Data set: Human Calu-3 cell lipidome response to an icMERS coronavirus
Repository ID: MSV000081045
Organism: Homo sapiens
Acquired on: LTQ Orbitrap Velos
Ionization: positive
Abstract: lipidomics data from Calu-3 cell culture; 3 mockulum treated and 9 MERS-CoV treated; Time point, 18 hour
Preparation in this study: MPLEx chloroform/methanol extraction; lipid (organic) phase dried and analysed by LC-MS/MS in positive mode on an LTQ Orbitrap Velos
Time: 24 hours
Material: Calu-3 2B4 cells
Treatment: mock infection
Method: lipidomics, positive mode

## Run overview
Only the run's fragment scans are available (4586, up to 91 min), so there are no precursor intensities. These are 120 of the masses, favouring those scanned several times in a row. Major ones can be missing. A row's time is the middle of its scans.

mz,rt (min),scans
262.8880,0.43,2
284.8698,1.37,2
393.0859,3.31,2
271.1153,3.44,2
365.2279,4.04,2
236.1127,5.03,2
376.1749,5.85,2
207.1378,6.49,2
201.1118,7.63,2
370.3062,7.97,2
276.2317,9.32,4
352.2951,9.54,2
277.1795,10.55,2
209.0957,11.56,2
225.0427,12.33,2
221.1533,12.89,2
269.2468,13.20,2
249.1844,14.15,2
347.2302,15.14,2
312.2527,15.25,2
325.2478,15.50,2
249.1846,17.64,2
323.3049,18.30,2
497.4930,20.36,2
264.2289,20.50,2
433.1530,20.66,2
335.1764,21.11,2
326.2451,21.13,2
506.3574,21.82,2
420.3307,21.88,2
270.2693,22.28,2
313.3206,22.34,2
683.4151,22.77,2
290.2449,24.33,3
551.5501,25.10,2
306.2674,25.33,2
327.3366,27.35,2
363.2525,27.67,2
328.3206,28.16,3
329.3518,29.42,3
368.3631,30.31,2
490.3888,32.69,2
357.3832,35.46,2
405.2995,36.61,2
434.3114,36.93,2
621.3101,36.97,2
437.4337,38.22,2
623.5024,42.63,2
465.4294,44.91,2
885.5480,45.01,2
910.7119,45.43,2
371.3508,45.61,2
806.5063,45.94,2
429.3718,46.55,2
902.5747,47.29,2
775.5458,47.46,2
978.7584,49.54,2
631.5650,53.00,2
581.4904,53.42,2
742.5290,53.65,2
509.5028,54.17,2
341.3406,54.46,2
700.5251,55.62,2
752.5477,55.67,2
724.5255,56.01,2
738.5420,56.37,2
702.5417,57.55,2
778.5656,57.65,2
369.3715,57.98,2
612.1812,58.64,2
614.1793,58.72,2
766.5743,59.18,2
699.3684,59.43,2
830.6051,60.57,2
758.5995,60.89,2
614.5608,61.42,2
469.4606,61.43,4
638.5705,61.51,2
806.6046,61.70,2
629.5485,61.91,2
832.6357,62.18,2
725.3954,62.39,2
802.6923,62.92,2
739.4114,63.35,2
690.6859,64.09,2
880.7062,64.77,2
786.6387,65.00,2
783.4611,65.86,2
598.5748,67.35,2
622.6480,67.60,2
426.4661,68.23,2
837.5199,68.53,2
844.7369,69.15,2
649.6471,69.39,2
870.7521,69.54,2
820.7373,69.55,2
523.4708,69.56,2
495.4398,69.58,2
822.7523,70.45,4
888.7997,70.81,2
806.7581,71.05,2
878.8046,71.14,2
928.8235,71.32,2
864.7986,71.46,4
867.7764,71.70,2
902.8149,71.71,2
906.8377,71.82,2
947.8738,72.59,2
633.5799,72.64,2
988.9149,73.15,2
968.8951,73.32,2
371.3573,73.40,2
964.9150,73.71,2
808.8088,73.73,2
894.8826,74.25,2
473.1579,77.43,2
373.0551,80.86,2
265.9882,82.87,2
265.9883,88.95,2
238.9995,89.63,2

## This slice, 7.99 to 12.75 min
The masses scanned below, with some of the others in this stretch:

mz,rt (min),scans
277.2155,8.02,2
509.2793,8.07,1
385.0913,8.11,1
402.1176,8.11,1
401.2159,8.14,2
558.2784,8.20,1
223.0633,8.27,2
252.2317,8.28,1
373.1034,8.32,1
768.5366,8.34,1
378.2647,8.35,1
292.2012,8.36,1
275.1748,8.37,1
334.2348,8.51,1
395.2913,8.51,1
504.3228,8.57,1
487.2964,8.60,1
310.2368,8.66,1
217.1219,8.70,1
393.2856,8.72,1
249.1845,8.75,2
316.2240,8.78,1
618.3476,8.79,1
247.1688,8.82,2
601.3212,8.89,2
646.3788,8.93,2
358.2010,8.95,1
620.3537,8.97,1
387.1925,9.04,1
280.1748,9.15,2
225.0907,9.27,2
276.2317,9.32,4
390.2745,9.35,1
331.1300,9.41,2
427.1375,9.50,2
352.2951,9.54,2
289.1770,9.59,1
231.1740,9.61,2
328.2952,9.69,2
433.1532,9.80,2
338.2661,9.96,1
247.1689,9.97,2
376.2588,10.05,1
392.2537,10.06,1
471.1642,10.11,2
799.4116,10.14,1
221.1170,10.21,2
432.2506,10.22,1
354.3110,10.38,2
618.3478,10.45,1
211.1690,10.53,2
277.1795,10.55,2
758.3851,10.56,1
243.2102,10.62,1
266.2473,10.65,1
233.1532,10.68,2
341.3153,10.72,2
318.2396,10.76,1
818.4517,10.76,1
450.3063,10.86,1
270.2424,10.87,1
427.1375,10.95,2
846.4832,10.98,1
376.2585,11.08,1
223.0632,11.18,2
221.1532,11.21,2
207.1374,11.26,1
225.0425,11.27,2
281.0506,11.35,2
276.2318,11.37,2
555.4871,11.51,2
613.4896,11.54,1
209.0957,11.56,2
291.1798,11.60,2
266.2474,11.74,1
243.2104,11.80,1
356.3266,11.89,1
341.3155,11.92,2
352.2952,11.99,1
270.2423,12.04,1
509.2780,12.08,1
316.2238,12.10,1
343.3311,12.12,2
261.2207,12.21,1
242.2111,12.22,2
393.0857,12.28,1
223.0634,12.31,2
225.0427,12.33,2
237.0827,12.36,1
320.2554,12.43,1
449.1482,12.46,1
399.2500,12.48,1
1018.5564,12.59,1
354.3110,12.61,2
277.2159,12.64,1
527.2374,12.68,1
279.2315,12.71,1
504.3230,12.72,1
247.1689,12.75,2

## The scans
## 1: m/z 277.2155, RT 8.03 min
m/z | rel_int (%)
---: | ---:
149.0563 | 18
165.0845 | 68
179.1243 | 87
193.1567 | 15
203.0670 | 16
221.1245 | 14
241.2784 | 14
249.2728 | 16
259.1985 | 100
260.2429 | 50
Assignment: Ion formula C18H29O2+; adduct and structure open. A better scan would help confirm this. Some main peaks are unassigned, so the spectrum may be mixed.

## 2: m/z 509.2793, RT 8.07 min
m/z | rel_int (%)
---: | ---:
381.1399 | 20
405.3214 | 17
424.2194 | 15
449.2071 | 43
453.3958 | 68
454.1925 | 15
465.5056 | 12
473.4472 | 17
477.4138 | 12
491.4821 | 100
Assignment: Tentative composition C29H43NaO4P+. Another ion of the same compound would help confirm this. Some main peaks are unassigned, so the spectrum may be mixed.

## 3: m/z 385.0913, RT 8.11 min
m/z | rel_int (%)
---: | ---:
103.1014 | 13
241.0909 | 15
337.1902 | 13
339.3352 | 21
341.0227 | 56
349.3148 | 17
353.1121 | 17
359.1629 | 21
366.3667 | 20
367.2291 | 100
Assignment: Tentative composition C20H17O8+. A better scan would help confirm this. Some main peaks are unassigned, so the spectrum may be mixed.

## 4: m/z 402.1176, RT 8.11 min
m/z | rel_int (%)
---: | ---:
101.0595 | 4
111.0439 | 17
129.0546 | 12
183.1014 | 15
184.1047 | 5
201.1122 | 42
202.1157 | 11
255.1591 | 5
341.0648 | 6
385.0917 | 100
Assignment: Likely formula C20H16O8 ([M+NH4]+, ion C20H20NO8+). (p = 0.85).
Peak assignments:
101.0595 = C5H9O2+
111.0439 = C6H7O2+
129.0546 = C6H9O3+
183.1014 = C10H15O3+
341.0648 = C18H13O7+ (loss of C2H7NO)
385.0917 = C20H17O8+ (loss of NH3)
Possible structures for C20H16O8 [M+NH4]+ (probability):
O=C1OCCOC(=O)c2ccc(cc2)C(=O)OCCOC(=O)c2ccc1cc2 0.44
O=C1OCCOC(=O)c2cccc(c2)C(=O)OCCOC(=O)c2cccc1c2 0.16
other 0.40

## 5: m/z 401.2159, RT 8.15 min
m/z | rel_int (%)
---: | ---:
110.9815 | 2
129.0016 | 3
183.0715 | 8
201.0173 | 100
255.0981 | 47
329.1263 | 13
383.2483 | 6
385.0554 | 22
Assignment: Likely (AA-BD)2 cylic, O=C1CCCCC(=O)OCCCCOC(=O)CCCCC(=O)OCCCCO1 (C20H32O8, [M+H]+). (p = 0.72). Likely class: Carboxylic acids and derivatives. A better scan would help confirm this.
Possible structures for C20H32O8 [M+H]+ (probability):
(AA-BD)2 cylic, O=C1CCCCC(=O)OCCCCOC(=O)CCCCC(=O)OCCCCO1 0.72
other 0.28

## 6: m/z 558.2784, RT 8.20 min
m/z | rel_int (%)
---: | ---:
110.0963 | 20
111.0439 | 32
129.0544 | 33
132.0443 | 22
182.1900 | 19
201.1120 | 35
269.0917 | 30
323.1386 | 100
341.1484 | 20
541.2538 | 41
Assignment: Likely formula C29H36N2O8 ([M+NH4]+, ion C29H40N3O8+). (p = 0.79).
Peak assignments:
110.0963 = C7H12N+
111.0439 = C6H7O2+
129.0544 = C6H9O3+
132.0443 = C8H6NO+
182.1900 = C12H24N+
201.1120 = C10H17O4+
269.0917 = C15H13N2O3+
323.1386 = C19H19N2O3+
341.1484 = C19H21N2O4+
541.2538 = C29H37N2O8+ (loss of NH3)

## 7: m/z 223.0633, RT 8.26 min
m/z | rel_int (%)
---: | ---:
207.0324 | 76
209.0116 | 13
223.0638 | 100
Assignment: Reads as siloxane background ion. (p = 0.95)

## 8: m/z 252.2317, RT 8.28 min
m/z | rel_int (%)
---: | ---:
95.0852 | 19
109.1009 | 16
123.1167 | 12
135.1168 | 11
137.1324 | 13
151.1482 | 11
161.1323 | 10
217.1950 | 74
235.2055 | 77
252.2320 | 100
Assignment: Likely formula C16H29NO ([M+H]+, ion C16H30NO+). (p = 0.85). Likely class: Fatty Acyls.
Peak assignments:
95.0852 = C7H11+ (loss of C9H19NO)
109.1009 = C8H13+ (loss of C8H17NO)
123.1167 = C9H15+ (loss of C7H15NO)
135.1168 = C10H15+ (loss of C6H15NO)
137.1324 = C10H17+ (loss of C6H13NO)
151.1482 = C11H19+ (loss of C5H11NO)
217.1950 = C16H25+ (loss of H2O + NH3)
235.2055 = C16H27O+ (loss of NH3)
252.2320 = C16H30NO+ precursor

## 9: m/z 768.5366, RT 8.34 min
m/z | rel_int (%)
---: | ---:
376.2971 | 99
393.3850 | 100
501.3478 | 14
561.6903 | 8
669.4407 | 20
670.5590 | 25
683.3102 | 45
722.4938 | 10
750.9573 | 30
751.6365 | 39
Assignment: Neutral losses: C2H6O to 722.4938, H3PO4 to 670.5590.

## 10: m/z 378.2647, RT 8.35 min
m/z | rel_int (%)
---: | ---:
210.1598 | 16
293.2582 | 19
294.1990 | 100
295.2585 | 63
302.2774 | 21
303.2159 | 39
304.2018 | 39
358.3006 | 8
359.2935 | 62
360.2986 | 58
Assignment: Tentative composition C23H32N5+. Another ion of the same compound would help confirm this.

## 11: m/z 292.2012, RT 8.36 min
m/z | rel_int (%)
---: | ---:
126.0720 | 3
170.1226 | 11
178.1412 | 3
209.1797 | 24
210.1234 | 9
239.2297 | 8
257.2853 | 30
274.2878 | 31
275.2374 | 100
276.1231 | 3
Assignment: Ion formula C16H26N3O2+; adduct and structure open. A better scan would help confirm this. Some main peaks are unassigned, so the spectrum may be mixed.

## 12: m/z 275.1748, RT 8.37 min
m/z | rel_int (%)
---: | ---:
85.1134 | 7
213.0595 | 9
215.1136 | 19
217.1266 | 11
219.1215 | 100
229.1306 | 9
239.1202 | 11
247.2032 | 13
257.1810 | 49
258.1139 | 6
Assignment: Tentative composition C16H23N2O2+. A better scan would help confirm this. Some main peaks are unassigned, so the spectrum may be mixed.

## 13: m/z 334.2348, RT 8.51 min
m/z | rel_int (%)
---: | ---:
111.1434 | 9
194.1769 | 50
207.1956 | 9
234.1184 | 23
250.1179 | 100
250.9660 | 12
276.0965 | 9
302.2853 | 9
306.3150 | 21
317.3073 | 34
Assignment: Ion formula C18H33NNaO3+; adduct and structure open. Another ion of the same compound would help confirm this. Some main peaks are unassigned, so the spectrum may be mixed.

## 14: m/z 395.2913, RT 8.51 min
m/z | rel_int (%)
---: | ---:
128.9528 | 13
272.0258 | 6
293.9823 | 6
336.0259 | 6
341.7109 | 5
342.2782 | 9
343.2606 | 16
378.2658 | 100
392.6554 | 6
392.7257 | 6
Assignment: Tentative composition C23H35N6+. A better scan would help confirm this. (p = 0.74).
Peak assignments:
343.2606 = C19H31N6+ (loss of C4H4)
378.2658 = C23H32N5+ (loss of NH3)

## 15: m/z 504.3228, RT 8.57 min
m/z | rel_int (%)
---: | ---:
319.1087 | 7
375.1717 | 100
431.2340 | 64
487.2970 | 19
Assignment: Tentative composition C29H47NO4P+. (p = 0.59).
Peak assignments:
319.1087 = C17H20O4P+ (loss of C12H27N)
375.1717 = C21H28O4P+ (loss of C8H19N)
431.2340 = C25H36O4P+ (loss of C4H11N)
487.2970 = C29H44O4P+ (loss of NH3)
Possible structures for C29H43O4P [M+NH4]+ (probability):
CC(C)(C)c1cc2c(c(C(C)(C)C)c1)OP(=O)(O)Oc1c(cc(C(C)(C)C)cc1C(C)(C)C)C2 0.47
other 0.53

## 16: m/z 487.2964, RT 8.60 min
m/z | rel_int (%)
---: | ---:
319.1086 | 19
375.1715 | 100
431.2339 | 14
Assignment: Tentatively CC(C)(C)c1cc2c(c(C(C)(C)C)c1)OP(=O)(O)Oc1c(cc(C(C)(C)C)cc1C(C)(C)C)C2 (C29H43O4P, [M+H]+). (p = 0.53).
Peak assignments:
319.1086 = C17H20O4P+ (loss of C12H24)
375.1715 = C21H28O4P+ (loss of C8H16)
431.2339 = C25H36O4P+ (loss of C4H8)
Possible structures for C29H43O4P [M+H]+ (probability):
CC(C)(C)c1cc2c(c(C(C)(C)C)c1)OP(=O)(O)Oc1c(cc(C(C)(C)C)cc1C(C)(C)C)C2 0.53
CC(C)(C)c1ccc2c(C(C)(C)C)c1Cc1c(C(C)(C)C)ccc(c1C(C)(C)C)OP(=O)(O)O2 0.04
COP1(=O)Oc2c(cc(C(C)(C)C)cc2C(C)(C)C)-c2cc(C(C)(C)C)cc(C(C)(C)C)c2O1 0.04
CC(C)(C)c1cc2c(c(C(C)(C)C)c1)Cc1c(cc(C(C)(C)C)cc1C(C)(C)C)OP(=O)(O)O2 0.04
other 0.35

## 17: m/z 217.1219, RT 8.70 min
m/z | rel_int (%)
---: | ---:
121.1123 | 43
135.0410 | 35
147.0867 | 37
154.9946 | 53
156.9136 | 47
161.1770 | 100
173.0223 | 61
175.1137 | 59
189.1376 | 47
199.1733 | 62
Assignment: Ion formula C14H17O2+; adduct and structure open. A better scan would help confirm this. Some main peaks are unassigned, so the spectrum may be mixed.

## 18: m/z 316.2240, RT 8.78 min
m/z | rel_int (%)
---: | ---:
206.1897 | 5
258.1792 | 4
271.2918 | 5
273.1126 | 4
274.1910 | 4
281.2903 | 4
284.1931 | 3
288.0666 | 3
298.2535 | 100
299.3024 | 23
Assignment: Ion formula C18H31NNaO2+; adduct and structure open. Another ion of the same compound would help confirm this. Some main peaks are unassigned, so the spectrum may be mixed.

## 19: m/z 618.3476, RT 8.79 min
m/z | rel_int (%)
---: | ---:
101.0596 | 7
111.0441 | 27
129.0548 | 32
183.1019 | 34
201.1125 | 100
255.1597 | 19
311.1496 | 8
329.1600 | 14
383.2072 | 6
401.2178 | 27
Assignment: Tentatively (AA-BD)3 cyclic, O=C1CCCCC(=O)OCCCCOC(=O)CCCCC(=O)OCCCCOC(=O)CCCCC(=O)OCCCCO1 (C30H48O12, [M+NH4]+). (p = 0.67). Likely class: Carboxylic acids and derivatives.
Peak assignments:
101.0596 = C5H9O2+
111.0441 = C6H7O2+
129.0548 = C6H9O3+
183.1019 = C10H15O3+
201.1125 = C10H17O4+
255.1597 = C14H23O4+
311.1496 = C16H23O6+
329.1600 = C16H25O7+
383.2072 = C20H31O7+
401.2178 = C20H33O8+
Possible structures for C30H48O12 [M+NH4]+ (probability):
(AA-BD)3 cyclic, O=C1CCCCC(=O)OCCCCOC(=O)CCCCC(=O)OCCCCOC(=O)CCCCC(=O)OCCCCO1 0.67
other 0.33

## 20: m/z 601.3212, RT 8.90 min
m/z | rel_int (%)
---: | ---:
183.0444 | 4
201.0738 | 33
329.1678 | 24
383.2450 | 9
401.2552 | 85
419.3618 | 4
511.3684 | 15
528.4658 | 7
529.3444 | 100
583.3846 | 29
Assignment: Ion formula C30H49O12+; adduct and structure open. A better scan would help confirm this. Some main peaks are unassigned, so the spectrum may be mixed.

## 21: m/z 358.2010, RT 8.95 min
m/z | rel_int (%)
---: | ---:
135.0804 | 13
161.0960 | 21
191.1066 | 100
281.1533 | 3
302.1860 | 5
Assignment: Likely Bisphenol A diglycidyl ether, CC(C)(c1ccc(OCC2CO2)cc1)c1ccc(OCC2CO2)cc1 (C21H24O4, [M+NH4]+). (p = 0.81). Likely class: Benzene and substituted derivatives.
Peak assignments:
135.0804 = C9H11O+
161.0960 = C11H13O+ (loss of C10H15NO3)
191.1066 = C12H15O2+ (piece *C(C)(C)c1ccc(OCC2CO2)cc1)
Possible structures for C21H24O4 [M+NH4]+ (probability):
Bisphenol A diglycidyl ether, CC(C)(c1ccc(OCC2CO2)cc1)c1ccc(OCC2CO2)cc1 0.81
other 0.19

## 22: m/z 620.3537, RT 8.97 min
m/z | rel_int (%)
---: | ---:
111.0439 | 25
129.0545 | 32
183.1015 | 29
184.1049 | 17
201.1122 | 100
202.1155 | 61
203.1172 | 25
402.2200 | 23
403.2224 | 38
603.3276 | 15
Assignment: Tentative composition C30H52NO12+. The selected precursor is its M+2 isotope peak. (p = 0.52)

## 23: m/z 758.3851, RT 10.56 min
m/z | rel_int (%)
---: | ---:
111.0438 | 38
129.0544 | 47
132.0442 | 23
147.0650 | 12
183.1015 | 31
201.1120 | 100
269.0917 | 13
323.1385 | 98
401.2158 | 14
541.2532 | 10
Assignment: Candidate ion formulas, none certain: C39H56N3O12+ 0.39. By mass alone: 129.0544 C6H9O3+, 111.0438 C6H7O2+.

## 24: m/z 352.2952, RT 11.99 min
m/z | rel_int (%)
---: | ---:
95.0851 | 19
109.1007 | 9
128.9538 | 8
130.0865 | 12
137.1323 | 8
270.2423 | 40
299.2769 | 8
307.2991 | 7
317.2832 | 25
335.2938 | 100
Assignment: Tentative composition C20H38N3O2+. A better scan would help confirm this. (p = 0.71).
Peak assignments:
95.0851 = C7H11+
109.1007 = C8H13+
130.0865 = C6H12NO2+
137.1323 = C10H17+
270.2423 = C16H32NO2+ (loss of C4H6N2)
317.2832 = C20H35N3+•
335.2938 = C20H37N3O+•

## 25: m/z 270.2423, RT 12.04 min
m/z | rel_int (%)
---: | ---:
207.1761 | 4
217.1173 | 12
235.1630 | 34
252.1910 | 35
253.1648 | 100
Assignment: Ion formula C16H32NO2+; adduct and structure open. A better scan would help confirm this. Some main peaks are unassigned, so the spectrum may be mixed.

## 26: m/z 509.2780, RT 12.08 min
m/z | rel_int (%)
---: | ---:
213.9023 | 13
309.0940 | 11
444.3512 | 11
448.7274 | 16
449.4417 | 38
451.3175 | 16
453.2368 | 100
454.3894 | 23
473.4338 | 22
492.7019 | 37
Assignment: Ion formula C29H43NaO4P+; adduct and structure open. Another ion of the same compound would help confirm this. Some main peaks are unassigned, so the spectrum may be mixed.

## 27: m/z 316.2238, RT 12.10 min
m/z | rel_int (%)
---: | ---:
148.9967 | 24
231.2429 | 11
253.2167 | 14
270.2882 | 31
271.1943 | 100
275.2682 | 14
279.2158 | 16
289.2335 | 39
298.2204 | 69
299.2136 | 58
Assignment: Ion formula C18H31NNaO2+; adduct and structure open. Another ion of the same compound would help confirm this. Some main peaks are unassigned, so the spectrum may be mixed.

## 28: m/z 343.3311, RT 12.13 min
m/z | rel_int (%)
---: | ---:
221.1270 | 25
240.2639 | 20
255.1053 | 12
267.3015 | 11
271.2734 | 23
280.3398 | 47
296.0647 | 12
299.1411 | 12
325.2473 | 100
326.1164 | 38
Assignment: Tentative composition C20H43N2O2+. A better scan would help confirm this. Some main peaks are unassigned, so the spectrum may be mixed.

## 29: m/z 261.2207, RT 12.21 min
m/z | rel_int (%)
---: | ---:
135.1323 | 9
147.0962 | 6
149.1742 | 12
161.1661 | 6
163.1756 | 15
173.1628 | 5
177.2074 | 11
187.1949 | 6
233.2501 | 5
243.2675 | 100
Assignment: Ion formula C18H29O+; adduct and structure open. A better scan would help confirm this. Some main peaks are unassigned, so the spectrum may be mixed.

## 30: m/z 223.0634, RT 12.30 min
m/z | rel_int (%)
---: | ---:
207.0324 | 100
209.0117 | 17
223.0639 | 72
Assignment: Reads as siloxane background ion. (p = 0.95)

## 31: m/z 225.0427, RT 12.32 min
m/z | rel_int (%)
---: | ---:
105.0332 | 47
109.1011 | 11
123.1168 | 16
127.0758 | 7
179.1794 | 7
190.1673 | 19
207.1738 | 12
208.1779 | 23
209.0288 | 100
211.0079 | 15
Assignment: By mass alone: 127.0758 C7H11O2+.

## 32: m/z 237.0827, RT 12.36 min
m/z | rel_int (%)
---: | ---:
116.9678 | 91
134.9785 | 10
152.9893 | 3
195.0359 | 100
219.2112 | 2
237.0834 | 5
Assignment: Reads as inorganic or metal-containing ion. (p = 0.93)

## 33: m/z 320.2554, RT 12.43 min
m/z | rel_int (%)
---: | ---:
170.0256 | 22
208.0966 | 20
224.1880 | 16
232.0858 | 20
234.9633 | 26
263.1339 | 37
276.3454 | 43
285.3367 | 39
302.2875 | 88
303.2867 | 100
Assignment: Tentative composition C18H35NNaO2+. Another ion of the same compound would help confirm this. Some main peaks are unassigned, so the spectrum may be mixed.

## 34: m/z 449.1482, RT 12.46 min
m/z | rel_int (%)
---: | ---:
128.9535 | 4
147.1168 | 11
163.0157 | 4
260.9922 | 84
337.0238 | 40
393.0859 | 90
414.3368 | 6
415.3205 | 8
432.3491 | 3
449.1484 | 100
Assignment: Neutral losses: C4H8 to 393.0859. By mass alone: 147.1168 C11H15+.

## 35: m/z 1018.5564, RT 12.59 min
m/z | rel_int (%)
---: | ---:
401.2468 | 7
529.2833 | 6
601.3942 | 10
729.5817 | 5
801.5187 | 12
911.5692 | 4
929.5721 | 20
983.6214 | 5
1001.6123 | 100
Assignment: Tentative composition C50H84NO20+. Some main peaks are unassigned, so the spectrum may be mixed.

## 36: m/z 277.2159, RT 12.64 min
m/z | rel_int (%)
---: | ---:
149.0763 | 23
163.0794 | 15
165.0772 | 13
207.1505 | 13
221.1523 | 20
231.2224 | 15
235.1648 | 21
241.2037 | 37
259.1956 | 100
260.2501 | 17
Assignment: Tentative composition C18H29O2+. Some main peaks are unassigned, so the spectrum may be mixed.

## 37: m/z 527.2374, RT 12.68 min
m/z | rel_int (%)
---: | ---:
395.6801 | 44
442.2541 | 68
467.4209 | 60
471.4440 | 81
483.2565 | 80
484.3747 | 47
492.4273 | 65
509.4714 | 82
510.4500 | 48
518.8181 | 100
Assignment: Tentative composition C28H35N2O8+. Another ion of the same compound would help confirm this. Some main peaks are unassigned, so the spectrum may be mixed.

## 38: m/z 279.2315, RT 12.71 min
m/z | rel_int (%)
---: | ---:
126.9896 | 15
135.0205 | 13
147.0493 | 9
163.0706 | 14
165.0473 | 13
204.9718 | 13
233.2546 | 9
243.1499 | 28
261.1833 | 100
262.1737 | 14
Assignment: Ion formula C18H31O2+; adduct and structure open. A better scan would help confirm this. Some main peaks are unassigned, so the spectrum may be mixed.

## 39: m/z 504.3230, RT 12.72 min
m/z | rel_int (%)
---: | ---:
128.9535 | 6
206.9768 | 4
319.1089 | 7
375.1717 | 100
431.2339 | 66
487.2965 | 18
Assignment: Tentative composition C29H47NO4P+. (p = 0.59).
Peak assignments:
319.1089 = C17H20O4P+ (loss of C12H27N)
375.1717 = C21H28O4P+ (loss of C8H19N)
431.2339 = C25H36O4P+ (loss of C4H11N)
487.2965 = C29H44O4P+ (loss of NH3)
Possible structures for C29H43O4P [M+NH4]+ (probability):
CC(C)(C)c1cc2c(c(C(C)(C)C)c1)OP(=O)(O)Oc1c(cc(C(C)(C)C)cc1C(C)(C)C)C2 0.47
other 0.53

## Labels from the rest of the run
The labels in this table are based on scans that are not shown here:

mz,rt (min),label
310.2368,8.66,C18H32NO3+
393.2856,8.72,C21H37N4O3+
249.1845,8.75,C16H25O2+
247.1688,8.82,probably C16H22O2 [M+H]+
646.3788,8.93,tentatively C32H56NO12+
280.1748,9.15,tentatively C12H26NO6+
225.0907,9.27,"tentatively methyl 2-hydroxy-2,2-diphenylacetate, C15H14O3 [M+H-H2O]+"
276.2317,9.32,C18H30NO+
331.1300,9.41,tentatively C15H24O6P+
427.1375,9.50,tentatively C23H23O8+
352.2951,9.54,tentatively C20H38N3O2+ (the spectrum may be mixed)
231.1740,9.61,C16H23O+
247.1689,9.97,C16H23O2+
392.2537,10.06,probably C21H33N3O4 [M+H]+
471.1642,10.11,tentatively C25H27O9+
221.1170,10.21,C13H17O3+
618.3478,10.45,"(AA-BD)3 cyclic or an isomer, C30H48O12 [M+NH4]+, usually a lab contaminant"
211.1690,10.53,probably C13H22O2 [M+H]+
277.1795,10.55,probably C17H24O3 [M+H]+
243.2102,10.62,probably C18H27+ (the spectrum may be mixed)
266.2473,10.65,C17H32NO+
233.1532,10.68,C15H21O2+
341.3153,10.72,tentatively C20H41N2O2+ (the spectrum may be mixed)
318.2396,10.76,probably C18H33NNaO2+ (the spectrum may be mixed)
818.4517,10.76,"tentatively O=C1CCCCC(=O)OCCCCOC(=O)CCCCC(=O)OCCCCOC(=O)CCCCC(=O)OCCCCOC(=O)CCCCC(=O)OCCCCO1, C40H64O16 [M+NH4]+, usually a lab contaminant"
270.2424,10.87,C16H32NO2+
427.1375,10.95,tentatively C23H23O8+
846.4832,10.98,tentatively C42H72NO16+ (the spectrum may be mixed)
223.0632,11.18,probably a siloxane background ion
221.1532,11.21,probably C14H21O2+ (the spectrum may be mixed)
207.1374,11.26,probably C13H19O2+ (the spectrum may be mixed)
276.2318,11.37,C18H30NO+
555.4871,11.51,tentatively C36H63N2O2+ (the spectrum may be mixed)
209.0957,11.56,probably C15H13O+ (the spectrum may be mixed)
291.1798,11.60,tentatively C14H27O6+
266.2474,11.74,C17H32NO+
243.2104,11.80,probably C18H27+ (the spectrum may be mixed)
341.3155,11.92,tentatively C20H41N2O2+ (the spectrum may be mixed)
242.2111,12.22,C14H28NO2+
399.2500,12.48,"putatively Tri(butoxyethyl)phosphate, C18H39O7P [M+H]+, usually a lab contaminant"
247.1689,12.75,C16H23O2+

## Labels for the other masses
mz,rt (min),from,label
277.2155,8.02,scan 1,probably C18H29O2+ (the spectrum may be mixed)
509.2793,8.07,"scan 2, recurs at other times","tentatively C29H43NaO4P+ (the spectrum may be mixed) (perhaps background, or a peak's tail)"
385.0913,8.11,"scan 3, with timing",probably [M+H]+ of the molecule that gives 402.1176 (C20H16O8)
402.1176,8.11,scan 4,probably C20H16O8 [M+NH4]+
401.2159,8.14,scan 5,"likely (AA-BD)2 cylic, C20H32O8 [M+H]+, usually a lab contaminant"
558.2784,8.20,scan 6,probably C29H36N2O8 [M+NH4]+
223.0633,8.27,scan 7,probably a siloxane background ion
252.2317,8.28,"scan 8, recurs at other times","probably C16H29NO [M+H]+ (perhaps background, or a peak's tail)"
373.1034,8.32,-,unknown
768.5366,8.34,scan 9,unknown
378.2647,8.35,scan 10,tentatively C23H32N5+
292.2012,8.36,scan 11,probably C16H26N3O2+ (the spectrum may be mixed)
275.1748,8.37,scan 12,tentatively C16H23N2O2+ (the spectrum may be mixed)
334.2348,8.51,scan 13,probably C18H33NNaO3+ (the spectrum may be mixed)
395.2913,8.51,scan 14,tentatively C23H35N6+
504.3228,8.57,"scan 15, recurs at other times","tentatively C29H47NO4P+ (perhaps background, or a peak's tail)"
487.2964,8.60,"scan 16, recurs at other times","tentatively CC(C)(C)c1cc2c(c(C(C)(C)C)c1)OP(=O)(O)Oc1c(cc(C(C)(C)C)cc1C(C)(C)C)C2, C29H43O4P [M+H]+, usually a lab contaminant (perhaps background, or a peak's tail)"
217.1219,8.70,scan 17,probably C14H17O2+ (the spectrum may be mixed)
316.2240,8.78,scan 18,probably C18H31NNaO2+ (the spectrum may be mixed)
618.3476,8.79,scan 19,"tentatively (AA-BD)3 cyclic, C30H48O12 [M+NH4]+, usually a lab contaminant"
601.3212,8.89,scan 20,probably C30H49O12+ (the spectrum may be mixed)
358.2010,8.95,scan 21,"likely Bisphenol A diglycidyl ether, C21H24O4 [M+NH4]+, usually a lab contaminant"
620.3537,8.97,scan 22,perhaps an isotope peak of C30H52NO12+
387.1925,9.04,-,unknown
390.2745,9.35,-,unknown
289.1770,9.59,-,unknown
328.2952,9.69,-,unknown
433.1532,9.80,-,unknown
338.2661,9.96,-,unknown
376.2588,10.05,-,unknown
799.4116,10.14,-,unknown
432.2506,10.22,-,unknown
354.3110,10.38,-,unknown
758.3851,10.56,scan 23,unknown
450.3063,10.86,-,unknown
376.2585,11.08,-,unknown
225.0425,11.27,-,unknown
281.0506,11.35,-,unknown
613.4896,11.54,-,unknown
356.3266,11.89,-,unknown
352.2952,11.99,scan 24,tentatively C20H38N3O2+
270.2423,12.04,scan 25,probably C16H32NO2+ (the spectrum may be mixed)
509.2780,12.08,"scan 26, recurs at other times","probably C29H43NaO4P+ (the spectrum may be mixed) (perhaps background, or a peak's tail)"
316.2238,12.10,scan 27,probably C18H31NNaO2+ (the spectrum may be mixed)
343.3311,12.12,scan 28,tentatively C20H43N2O2+ (the spectrum may be mixed)
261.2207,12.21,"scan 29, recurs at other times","probably C18H29O+ (the spectrum may be mixed) (perhaps background, or a peak's tail)"
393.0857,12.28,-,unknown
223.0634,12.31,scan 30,probably a siloxane background ion
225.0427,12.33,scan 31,unknown
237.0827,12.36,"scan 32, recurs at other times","probably an inorganic or metal-containing ion (perhaps background, or a peak's tail)"
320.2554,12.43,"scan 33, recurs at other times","tentatively C18H35NNaO2+ (the spectrum may be mixed) (perhaps background, or a peak's tail)"
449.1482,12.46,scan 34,unknown
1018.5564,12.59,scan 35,tentatively C50H84NO20+ (the spectrum may be mixed)
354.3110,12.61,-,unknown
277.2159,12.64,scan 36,tentatively C18H29O2+ (the spectrum may be mixed)
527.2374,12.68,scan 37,tentatively C28H35N2O8+ (the spectrum may be mixed)
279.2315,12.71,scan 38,probably C18H31O2+ (the spectrum may be mixed)
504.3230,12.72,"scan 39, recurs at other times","tentatively C29H47NO4P+ (perhaps background, or a peak's tail)"

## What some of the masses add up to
- At 8.11 min, 2 masses probably come from one molecule, C20H16O8: 402.1176 [M+NH4]+ and 385.0913 [M+H]+.